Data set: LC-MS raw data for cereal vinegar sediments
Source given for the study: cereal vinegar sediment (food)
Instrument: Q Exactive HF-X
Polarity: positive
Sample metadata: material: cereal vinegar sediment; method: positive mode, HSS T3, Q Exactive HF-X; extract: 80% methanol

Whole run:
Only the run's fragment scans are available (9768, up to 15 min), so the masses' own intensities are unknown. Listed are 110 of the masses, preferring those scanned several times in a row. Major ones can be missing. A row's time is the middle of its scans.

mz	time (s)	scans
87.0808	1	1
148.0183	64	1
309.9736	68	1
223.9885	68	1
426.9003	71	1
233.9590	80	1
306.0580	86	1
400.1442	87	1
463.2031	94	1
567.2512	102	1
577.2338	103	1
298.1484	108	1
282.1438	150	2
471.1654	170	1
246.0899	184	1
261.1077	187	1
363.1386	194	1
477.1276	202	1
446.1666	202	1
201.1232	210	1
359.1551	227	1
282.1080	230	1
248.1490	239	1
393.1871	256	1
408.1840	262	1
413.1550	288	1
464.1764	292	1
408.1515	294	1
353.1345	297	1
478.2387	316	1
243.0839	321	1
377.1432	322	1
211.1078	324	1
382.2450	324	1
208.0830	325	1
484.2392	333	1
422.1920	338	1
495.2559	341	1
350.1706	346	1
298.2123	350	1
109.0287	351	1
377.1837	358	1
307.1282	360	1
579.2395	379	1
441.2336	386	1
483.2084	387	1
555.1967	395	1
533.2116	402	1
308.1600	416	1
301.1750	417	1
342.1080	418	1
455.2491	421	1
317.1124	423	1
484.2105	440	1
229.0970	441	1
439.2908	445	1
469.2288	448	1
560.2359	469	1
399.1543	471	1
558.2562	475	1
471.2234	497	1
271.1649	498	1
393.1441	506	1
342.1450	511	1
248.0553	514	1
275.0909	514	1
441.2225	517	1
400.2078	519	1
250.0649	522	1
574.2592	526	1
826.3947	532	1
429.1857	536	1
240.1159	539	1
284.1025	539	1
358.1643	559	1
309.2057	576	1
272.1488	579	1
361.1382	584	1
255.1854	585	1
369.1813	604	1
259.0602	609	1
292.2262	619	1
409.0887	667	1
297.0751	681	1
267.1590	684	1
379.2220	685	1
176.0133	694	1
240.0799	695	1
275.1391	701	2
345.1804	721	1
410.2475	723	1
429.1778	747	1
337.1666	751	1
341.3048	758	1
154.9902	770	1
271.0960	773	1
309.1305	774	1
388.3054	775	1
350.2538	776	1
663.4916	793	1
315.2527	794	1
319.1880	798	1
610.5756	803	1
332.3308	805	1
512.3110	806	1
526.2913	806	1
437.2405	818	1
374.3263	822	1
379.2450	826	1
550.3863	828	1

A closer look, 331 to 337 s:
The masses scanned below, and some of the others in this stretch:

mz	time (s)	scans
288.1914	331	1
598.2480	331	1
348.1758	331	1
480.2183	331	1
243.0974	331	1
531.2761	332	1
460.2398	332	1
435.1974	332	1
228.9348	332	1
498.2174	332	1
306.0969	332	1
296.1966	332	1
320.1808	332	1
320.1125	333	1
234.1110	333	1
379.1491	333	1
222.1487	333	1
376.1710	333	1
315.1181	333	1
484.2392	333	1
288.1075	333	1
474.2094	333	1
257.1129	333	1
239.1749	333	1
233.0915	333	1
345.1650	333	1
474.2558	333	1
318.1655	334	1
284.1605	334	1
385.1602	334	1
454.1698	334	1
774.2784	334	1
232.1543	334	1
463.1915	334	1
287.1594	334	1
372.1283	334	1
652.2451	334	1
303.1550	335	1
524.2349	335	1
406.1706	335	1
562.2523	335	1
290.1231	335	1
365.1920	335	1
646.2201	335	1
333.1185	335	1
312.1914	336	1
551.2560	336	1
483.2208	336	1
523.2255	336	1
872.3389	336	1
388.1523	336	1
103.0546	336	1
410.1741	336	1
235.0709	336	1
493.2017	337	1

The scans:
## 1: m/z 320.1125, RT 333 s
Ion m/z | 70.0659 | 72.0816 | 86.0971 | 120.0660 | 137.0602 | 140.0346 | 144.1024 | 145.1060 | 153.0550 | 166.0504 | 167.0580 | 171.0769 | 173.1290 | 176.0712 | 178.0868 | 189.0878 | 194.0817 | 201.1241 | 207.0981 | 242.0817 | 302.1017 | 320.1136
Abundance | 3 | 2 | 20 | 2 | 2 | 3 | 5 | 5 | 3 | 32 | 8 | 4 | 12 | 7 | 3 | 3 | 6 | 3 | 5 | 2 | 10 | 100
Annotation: Ion C16H18NO6+, likely [M+H]+ of C16H17NO6; structure open.
Peak assignments: 70.0659 C4H8N+; 72.0816 C4H10N+; 86.0971 C5H12N+; 120.0660 C4H10NO3+; 137.0602 C8H9O2+; 140.0346 C6H6NO3+; 153.0550 C8H9O3+; 166.0504 C8H8NO3+; 167.0580 C8H9NO3+•; 176.0712 C10H10NO2+; 178.0868 C10H12NO2+; 194.0817 C10H12NO3+; 242.0817 C14H12NO3+ loss of C2H6O3; 320.1136 precursor

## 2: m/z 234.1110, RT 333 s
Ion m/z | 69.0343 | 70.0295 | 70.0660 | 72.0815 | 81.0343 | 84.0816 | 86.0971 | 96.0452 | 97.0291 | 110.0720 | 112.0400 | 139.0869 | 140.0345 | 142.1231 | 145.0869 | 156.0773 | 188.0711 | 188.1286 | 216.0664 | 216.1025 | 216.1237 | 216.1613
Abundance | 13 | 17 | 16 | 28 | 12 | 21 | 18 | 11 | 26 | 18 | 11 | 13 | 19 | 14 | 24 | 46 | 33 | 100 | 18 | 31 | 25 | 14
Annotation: Neutral losses: H2O to 216.1025, C2H6O to 188.0711. Fragments with one fitting formula: 156.0773 C6H10N3O2+, 145.0869 C7H13O3+, 142.1231 C8H16NO+, 140.0345 C6H6NO3+, 139.0869 C7H11N2O+, 112.0400 C5H6NO2+, 110.0720 C5H8N3+, 97.0291 C5H5O2+, 96.0452 C5H6NO+, 86.0971 C5H12N+, 84.0816 C5H10N+, 81.0343 C5H5O+, 72.0815 C4H10N+, 70.0295 C3H4NO+. Possible markers: 110.0720 (histidine immonium), 86.0971 (leucine or isoleucine immonium), 84.0816 (lysine or pipecolate immonium). No formula scored well. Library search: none.

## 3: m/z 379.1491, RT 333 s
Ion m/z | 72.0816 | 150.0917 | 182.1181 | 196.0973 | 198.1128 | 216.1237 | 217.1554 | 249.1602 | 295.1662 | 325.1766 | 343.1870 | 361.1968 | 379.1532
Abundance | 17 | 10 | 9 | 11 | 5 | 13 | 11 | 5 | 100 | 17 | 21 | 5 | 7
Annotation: Fragments with one fitting formula: 150.0917 C9H12NO+, 72.0816 C4H10N+. Candidate ion formulas, none certain: C18H23N2O7+, score 0.13. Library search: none.

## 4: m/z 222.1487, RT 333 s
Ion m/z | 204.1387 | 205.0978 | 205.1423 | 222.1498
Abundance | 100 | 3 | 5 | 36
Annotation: Composition C13H20NO2+; not identified further.
Peak assignments: 204.1387 C13H18NO+ loss of H2O; 222.1498 precursor

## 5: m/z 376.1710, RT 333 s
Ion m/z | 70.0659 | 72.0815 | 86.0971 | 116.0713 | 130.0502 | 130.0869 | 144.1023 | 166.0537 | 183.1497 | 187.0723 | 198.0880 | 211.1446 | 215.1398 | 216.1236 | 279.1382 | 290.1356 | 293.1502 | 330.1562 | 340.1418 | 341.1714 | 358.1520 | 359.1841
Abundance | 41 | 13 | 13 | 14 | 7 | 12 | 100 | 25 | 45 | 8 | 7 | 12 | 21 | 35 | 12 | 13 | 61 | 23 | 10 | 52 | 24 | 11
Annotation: Fragments with one fitting formula: 144.1023 C7H14NO2+, 130.0869 C6H12NO2+, 130.0502 C5H8NO3+, 116.0713 C5H10NO2+, 86.0971 C5H12N+, 72.0815 C4H10N+, 70.0659 C4H8N+. Possible markers: 70.0659 (proline immonium). No formula scored well. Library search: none.

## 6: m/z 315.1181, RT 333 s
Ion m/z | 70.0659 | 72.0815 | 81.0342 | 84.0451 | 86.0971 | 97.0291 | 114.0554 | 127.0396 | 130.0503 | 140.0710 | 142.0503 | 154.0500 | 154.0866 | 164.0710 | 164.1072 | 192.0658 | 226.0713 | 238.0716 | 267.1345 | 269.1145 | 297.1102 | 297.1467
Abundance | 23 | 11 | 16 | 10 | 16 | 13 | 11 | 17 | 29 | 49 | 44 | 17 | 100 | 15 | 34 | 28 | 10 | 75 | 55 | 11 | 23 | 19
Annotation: Ion C13H19N2O7+, likely [M+H]+ of C13H18N2O7; structure open.
Peak assignments: 70.0659 C4H8N+; 72.0815 C4H10N+; 81.0342 C5H5O+; 84.0451 C4H6NO+; 86.0971 C5H12N+; 97.0291 C5H5O2+; 114.0554 C5H8NO2+; 127.0396 C6H7O3+; 130.0503 C5H8NO3+; 140.0710 C7H10NO2+; 142.0503 C6H8NO3+; 154.0500 C7H8NO3+; 154.0866 C8H12NO2+; 164.0710 C9H10NO2+; 164.1072 C10H14NO+; 192.0658 C10H10NO3+; 226.0713 C10H12NO5+ loss of C3H7NO2; 238.0716 C11H12NO5+ loss of C2H7NO2; 269.1145 C12H17N2O5+ loss of CH2O2; 297.1102 C13H17N2O6+ loss of H2O

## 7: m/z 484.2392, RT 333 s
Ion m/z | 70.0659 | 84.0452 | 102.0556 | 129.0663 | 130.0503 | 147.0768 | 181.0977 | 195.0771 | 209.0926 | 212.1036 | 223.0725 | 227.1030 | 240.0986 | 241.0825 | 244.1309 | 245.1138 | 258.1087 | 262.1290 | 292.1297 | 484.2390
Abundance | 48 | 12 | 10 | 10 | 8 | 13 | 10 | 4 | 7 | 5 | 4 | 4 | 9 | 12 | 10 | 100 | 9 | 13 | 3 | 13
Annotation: Fragments with one fitting formula: 147.0768 C5H11N2O3+, 130.0503 C5H8NO3+, 129.0663 C5H9N2O2+, 102.0556 C4H8NO2+, 84.0452 C4H6NO+, 70.0659 C4H8N+. Possible markers: 70.0659 (proline immonium). No formula scored well. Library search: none.

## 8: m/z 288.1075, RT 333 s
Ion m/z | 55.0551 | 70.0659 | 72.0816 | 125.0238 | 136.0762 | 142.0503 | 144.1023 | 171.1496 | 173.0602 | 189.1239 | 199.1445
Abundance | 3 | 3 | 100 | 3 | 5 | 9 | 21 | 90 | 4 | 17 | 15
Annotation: Best ion formula, uncertain: C12H18NO7+. Much of the strong signal is not assigned to this ion.

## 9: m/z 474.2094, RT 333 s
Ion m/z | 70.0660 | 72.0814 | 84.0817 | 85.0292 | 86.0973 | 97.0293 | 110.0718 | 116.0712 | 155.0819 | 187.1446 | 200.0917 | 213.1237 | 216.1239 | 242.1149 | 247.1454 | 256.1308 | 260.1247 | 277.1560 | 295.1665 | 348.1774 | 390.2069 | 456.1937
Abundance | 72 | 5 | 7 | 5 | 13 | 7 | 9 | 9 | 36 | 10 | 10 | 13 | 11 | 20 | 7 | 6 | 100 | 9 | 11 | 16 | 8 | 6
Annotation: Fragments with one fitting formula: 155.0819 C7H11N2O2+, 116.0712 C5H10NO2+, 110.0718 C5H8N3+, 97.0293 C5H5O2+, 86.0973 C5H12N+, 85.0292 C4H5O2+, 72.0814 C4H10N+. No formula scored well. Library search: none.

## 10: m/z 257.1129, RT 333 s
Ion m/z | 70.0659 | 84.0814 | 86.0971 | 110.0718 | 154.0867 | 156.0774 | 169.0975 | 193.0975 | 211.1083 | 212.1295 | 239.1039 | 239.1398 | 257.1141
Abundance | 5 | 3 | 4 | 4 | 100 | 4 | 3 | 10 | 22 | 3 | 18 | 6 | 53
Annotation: Ion C11H17N2O5+, likely [M+H]+ of C11H16N2O5; structure open.
Peak assignments: 70.0659 C4H8N+; 86.0971 C5H12N+; 154.0867 C8H12NO2+; 193.0975 C10H13N2O2+ loss of CH2O2 + H2O; 211.1083 C10H15N2O3+ loss of CH2O2; 239.1039 C11H15N2O4+ loss of H2O; 257.1141 precursor

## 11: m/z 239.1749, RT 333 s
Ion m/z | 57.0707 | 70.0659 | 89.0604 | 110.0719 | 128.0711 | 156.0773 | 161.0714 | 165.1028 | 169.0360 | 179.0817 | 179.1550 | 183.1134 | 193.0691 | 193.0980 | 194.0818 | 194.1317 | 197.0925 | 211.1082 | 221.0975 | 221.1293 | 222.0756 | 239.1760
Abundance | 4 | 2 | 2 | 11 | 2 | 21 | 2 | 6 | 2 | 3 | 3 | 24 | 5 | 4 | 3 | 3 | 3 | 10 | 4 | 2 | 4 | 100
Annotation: Best ion formula, uncertain: C13H23N2O2+. Another ion of the same compound would help confirm this.

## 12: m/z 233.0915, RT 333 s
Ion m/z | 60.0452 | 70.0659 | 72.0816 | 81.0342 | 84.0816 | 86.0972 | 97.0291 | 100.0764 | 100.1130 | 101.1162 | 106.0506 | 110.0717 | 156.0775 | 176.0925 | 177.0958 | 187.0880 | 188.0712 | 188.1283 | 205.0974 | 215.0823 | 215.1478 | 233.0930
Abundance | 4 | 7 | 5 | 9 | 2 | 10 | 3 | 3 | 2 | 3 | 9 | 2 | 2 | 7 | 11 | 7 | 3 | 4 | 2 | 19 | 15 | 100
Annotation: Composition C12H13N2O3+; not identified further.
Peak assignments: 60.0452 C2H6NO+; 70.0659 C4H8N+; 81.0342 C5H5O+; 97.0291 C5H5O2+; 106.0506 C3H8NO3+; 187.0880 C11H11N2O+ loss of CH2O2; 188.0712 C11H10NO2+ loss of CH3NO; 205.0974 C11H13N2O2+ loss of CO; 215.0823 C12H11N2O2+ loss of H2O; 233.0930 precursor

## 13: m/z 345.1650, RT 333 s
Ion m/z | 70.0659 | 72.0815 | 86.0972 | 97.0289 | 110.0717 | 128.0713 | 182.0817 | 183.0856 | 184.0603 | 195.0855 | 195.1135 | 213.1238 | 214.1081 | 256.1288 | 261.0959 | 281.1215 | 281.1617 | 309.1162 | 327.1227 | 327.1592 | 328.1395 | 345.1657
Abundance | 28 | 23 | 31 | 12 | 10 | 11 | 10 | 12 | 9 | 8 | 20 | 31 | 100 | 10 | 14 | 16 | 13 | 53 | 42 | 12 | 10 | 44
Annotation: Neutral losses: C5H8O4 to 213.1238. Fragments with one fitting formula: 128.0713 C6H10NO2+, 110.0717 C5H8N3+, 97.0289 C5H5O2+, 86.0972 C5H12N+, 72.0815 C4H10N+, 70.0659 C4H8N+. Possible markers: 86.0972 (leucine or isoleucine immonium), 70.0659 (proline immonium). No formula scored well. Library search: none.

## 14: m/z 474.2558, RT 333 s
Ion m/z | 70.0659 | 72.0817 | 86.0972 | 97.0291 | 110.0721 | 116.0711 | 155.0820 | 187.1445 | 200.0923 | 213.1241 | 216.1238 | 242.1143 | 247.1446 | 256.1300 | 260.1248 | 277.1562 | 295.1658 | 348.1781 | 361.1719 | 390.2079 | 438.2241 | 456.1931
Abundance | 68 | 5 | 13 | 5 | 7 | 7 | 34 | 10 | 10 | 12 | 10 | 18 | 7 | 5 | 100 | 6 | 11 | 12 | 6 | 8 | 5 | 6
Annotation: Best ion formula, uncertain: C20H36N5O8+. This spectrum alone may not be enough to confirm it.
Peak assignments: 70.0659 C4H8N+; 72.0817 C4H10N+; 86.0972 C5H12N+; 97.0291 C5H5O2+; 110.0721 C5H8N3+; 116.0711 C5H10NO2+; 155.0820 C7H11N2O2+; 187.1445 C9H19N2O2+; 200.0923 C9H14NO4+; 213.1241 C10H17N2O3+; 216.1238 C10H18NO4+; 242.1143 C10H16N3O4+; 247.1446 C14H19N2O2+; 256.1300 C11H18N3O4+; 260.1248 C10H18N3O5+; 277.1562 C15H21N2O3+; 295.1658 C15H23N2O4+; 348.1781 C14H26N3O7+

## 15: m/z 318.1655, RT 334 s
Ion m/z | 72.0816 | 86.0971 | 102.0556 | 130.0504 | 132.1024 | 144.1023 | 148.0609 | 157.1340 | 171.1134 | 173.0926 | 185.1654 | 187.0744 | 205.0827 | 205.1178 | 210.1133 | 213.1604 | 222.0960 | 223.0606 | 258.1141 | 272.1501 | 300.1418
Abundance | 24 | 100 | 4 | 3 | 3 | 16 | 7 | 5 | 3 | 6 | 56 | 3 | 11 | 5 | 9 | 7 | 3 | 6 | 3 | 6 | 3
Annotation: Ion C13H24N3O6+, likely [M+H]+ of C13H23N3O6; structure open. Likely class: Polypeptides.
Peak assignments: 72.0816 C4H10N+; 86.0971 C5H12N+; 144.1023 C7H14NO2+; 148.0609 C5H10NO4+; 157.1340 C8H17N2O+; 173.0926 C7H13N2O3+; 185.1654 C10H21N2O+; 205.0827 C7H13N2O5+; 210.1133 C11H16NO3+; 213.1604 C11H21N2O2+

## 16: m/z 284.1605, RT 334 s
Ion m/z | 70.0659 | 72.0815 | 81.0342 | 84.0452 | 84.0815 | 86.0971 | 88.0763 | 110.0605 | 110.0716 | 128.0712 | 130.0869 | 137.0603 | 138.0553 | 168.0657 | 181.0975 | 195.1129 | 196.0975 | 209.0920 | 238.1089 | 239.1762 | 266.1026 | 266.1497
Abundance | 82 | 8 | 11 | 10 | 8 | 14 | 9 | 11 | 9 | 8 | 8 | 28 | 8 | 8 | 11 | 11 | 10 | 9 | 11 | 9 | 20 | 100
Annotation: Fragments with one fitting formula: 138.0553 C7H8NO2+, 137.0603 C8H9O2+, 130.0869 C6H12NO2+, 128.0712 C6H10NO2+, 110.0716 C5H8N3+, 110.0605 C6H8NO+, 88.0763 C4H10NO+, 86.0971 C5H12N+, 84.0815 C5H10N+, 84.0452 C4H6NO+, 81.0342 C5H5O+, 72.0815 C4H10N+, 70.0659 C4H8N+. Possible markers: 70.0659 (proline immonium). No formula scored well. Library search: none.

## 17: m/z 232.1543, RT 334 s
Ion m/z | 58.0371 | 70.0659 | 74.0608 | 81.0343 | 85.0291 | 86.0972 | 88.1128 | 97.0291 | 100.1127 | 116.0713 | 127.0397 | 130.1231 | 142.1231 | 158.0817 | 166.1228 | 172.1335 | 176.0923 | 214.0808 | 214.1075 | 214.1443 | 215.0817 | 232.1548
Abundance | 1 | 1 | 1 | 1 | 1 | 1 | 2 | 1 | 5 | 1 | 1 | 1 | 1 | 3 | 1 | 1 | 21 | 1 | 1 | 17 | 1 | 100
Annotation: Composition C11H22NO4+; not identified further.
Peak assignments: 70.0659 C4H8N+; 74.0608 C3H8NO+; 81.0343 C5H5O+; 86.0972 C5H12N+; 88.1128 C5H14N+; 97.0291 C5H5O2+; 100.1127 C6H14N+; 127.0397 C6H7O3+; 130.1231 C7H16NO+; 158.0817 C7H12NO3+ loss of C4H10O; 172.1335 C9H18NO2+ loss of C2H4O2; 176.0923 C7H14NO4+ loss of C4H8; 214.1443 C11H20NO3+ loss of H2O; 232.1548 precursor

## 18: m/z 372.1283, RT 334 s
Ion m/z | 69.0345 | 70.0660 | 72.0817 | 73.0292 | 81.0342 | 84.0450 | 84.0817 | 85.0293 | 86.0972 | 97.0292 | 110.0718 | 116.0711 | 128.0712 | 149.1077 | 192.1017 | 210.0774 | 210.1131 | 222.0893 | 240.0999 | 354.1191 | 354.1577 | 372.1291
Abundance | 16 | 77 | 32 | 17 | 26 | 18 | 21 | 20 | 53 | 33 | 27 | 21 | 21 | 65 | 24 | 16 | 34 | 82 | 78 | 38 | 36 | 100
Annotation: Neutral losses: H2O to 354.1191, C6H10O5 to 210.0774. Fragments with one fitting formula: 149.1077 C9H13N2+, 128.0712 C6H10NO2+, 116.0711 C5H10NO2+, 110.0718 C5H8N3+, 97.0292 C5H5O2+, 86.0972 C5H12N+, 84.0450 C4H6NO+, 81.0342 C5H5O+, 73.0292 C3H5O2+. Possible markers: 110.0718 (histidine immonium), 86.0972 (leucine or isoleucine immonium), 84.0450 (glutamate or glutamine fragment). No formula scored well. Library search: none.

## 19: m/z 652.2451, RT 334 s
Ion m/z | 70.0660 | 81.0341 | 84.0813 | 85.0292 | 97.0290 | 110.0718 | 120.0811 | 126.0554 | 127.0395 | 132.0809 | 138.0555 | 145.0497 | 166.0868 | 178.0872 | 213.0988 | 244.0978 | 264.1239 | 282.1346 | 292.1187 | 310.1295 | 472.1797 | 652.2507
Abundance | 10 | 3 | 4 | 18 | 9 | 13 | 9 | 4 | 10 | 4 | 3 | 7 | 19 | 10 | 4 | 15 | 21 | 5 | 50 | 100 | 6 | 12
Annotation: Ion C27H42NO17+, likely [M+H]+ of C27H41NO17; structure open.
Peak assignments: 70.0660 C4H8N+; 84.0813 C5H10N+; 85.0292 C4H5O2+; 97.0290 C5H5O2+; 120.0811 C8H10N+; 126.0554 C6H8NO2+; 127.0395 C6H7O3+; 145.0497 C6H9O4+; 166.0868 C9H12NO2+; 178.0872 C10H12NO2+; 213.0988 C7H17O7+; 244.0978 C14H14NO3+; 264.1239 C14H18NO4+; 282.1346 C14H20NO5+; 292.1187 C15H18NO5+; 310.1295 C15H20NO6+; 652.2507 precursor

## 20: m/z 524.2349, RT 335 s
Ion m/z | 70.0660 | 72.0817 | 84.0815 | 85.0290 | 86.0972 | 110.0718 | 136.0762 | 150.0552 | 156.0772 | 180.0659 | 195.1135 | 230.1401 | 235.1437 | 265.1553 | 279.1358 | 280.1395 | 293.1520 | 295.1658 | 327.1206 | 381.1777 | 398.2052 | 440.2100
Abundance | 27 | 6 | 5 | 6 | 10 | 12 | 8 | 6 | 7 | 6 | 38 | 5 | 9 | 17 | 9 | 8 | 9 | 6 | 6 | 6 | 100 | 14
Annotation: Fragments with one fitting formula: 156.0772 C6H10N3O2+, 150.0552 C8H8NO2+, 136.0762 C8H10NO+, 110.0718 C5H8N3+, 86.0972 C5H12N+, 85.0290 C4H5O2+, 84.0815 C5H10N+. Candidate ion formulas, none certain: C23H34N5O9+, score 0.08. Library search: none.

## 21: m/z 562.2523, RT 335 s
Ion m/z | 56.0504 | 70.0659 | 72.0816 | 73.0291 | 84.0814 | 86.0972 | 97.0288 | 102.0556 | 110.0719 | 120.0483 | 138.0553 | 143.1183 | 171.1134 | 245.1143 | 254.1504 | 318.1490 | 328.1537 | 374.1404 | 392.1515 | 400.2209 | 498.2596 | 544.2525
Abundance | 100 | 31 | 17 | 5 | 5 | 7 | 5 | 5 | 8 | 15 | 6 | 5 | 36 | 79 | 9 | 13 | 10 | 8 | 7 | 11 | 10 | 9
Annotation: Ion C23H40N5O9S+, likely [M+H]+ of C23H39N5O9S; structure open.
Peak assignments: 56.0504 C3H6N+; 70.0659 C4H8N+; 72.0816 C4H10N+; 73.0291 C3H5O2+; 84.0814 C5H10N+; 86.0972 C5H12N+; 97.0288 C5H5O2+; 102.0556 C4H8NO2+; 110.0719 C5H8N3+; 120.0483 C4H10NOS+; 138.0553 C7H8NO2+; 143.1183 C7H15N2O+; 171.1134 C8H15N2O2+; 245.1143 C10H17N2O5+; 254.1504 C12H20N3O3+; 318.1490 C13H24N3O4S+; 328.1537 C16H24O7+•; 374.1404 C15H24N3O6S+; 400.2209 C17H30N5O6+; 498.2596 C22H36N5O8+ loss of CH4OS

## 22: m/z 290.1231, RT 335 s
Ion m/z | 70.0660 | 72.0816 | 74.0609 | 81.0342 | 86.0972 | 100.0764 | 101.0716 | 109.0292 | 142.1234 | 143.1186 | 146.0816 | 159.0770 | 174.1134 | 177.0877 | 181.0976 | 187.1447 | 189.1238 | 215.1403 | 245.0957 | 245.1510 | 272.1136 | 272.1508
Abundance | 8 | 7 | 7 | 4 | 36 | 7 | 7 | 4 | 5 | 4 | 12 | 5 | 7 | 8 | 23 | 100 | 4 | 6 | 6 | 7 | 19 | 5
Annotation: Best ion formula, uncertain: C12H20NO7+. Another ion of the same compound would help confirm this. Much of the strong signal is not assigned to this ion.

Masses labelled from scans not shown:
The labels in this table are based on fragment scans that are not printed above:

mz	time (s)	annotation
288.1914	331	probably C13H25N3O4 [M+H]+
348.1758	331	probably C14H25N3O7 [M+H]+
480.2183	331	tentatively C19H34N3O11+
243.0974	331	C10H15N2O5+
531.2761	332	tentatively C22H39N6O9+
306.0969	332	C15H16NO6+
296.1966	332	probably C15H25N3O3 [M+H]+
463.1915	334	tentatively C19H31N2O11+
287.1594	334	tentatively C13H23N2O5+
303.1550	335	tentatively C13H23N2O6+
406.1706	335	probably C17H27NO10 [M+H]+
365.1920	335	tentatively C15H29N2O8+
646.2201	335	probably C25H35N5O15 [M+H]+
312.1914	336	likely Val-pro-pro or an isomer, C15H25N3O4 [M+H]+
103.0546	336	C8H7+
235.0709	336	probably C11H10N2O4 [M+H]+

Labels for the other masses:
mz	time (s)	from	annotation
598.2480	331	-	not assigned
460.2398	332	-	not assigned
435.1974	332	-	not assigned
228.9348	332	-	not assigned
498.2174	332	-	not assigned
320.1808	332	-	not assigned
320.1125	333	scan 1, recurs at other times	probably C16H17NO6 [M+H]+ (perhaps background, or a peak's tail)
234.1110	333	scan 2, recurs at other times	not assigned (perhaps background, or a peak's tail)
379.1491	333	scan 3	not assigned
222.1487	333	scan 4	C13H20NO2+
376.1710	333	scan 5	not assigned
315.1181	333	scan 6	probably C13H18N2O7 [M+H]+
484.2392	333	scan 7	not assigned
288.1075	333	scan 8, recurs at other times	tentatively C12H18NO7+ (the spectrum may be mixed) (perhaps background, or a peak's tail)
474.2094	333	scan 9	not assigned
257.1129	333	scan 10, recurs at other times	probably C11H16N2O5 [M+H]+ (perhaps background, or a peak's tail)
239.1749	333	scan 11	tentatively C13H23N2O2+
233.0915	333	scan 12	C12H13N2O3+
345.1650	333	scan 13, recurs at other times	not assigned (perhaps background, or a peak's tail)
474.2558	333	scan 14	tentatively C20H36N5O8+
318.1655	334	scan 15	probably C13H23N3O6 [M+H]+
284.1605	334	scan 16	not assigned
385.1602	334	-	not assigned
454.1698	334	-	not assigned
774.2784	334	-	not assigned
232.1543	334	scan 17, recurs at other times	C11H22NO4+ (perhaps background, or a peak's tail)
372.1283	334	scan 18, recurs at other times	not assigned (perhaps background, or a peak's tail)
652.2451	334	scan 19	probably C27H41NO17 [M+H]+
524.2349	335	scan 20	not assigned
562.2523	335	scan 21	probably C23H39N5O9S [M+H]+
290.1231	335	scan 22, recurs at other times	tentatively C12H20NO7+ (the spectrum may be mixed) (perhaps background, or a peak's tail)
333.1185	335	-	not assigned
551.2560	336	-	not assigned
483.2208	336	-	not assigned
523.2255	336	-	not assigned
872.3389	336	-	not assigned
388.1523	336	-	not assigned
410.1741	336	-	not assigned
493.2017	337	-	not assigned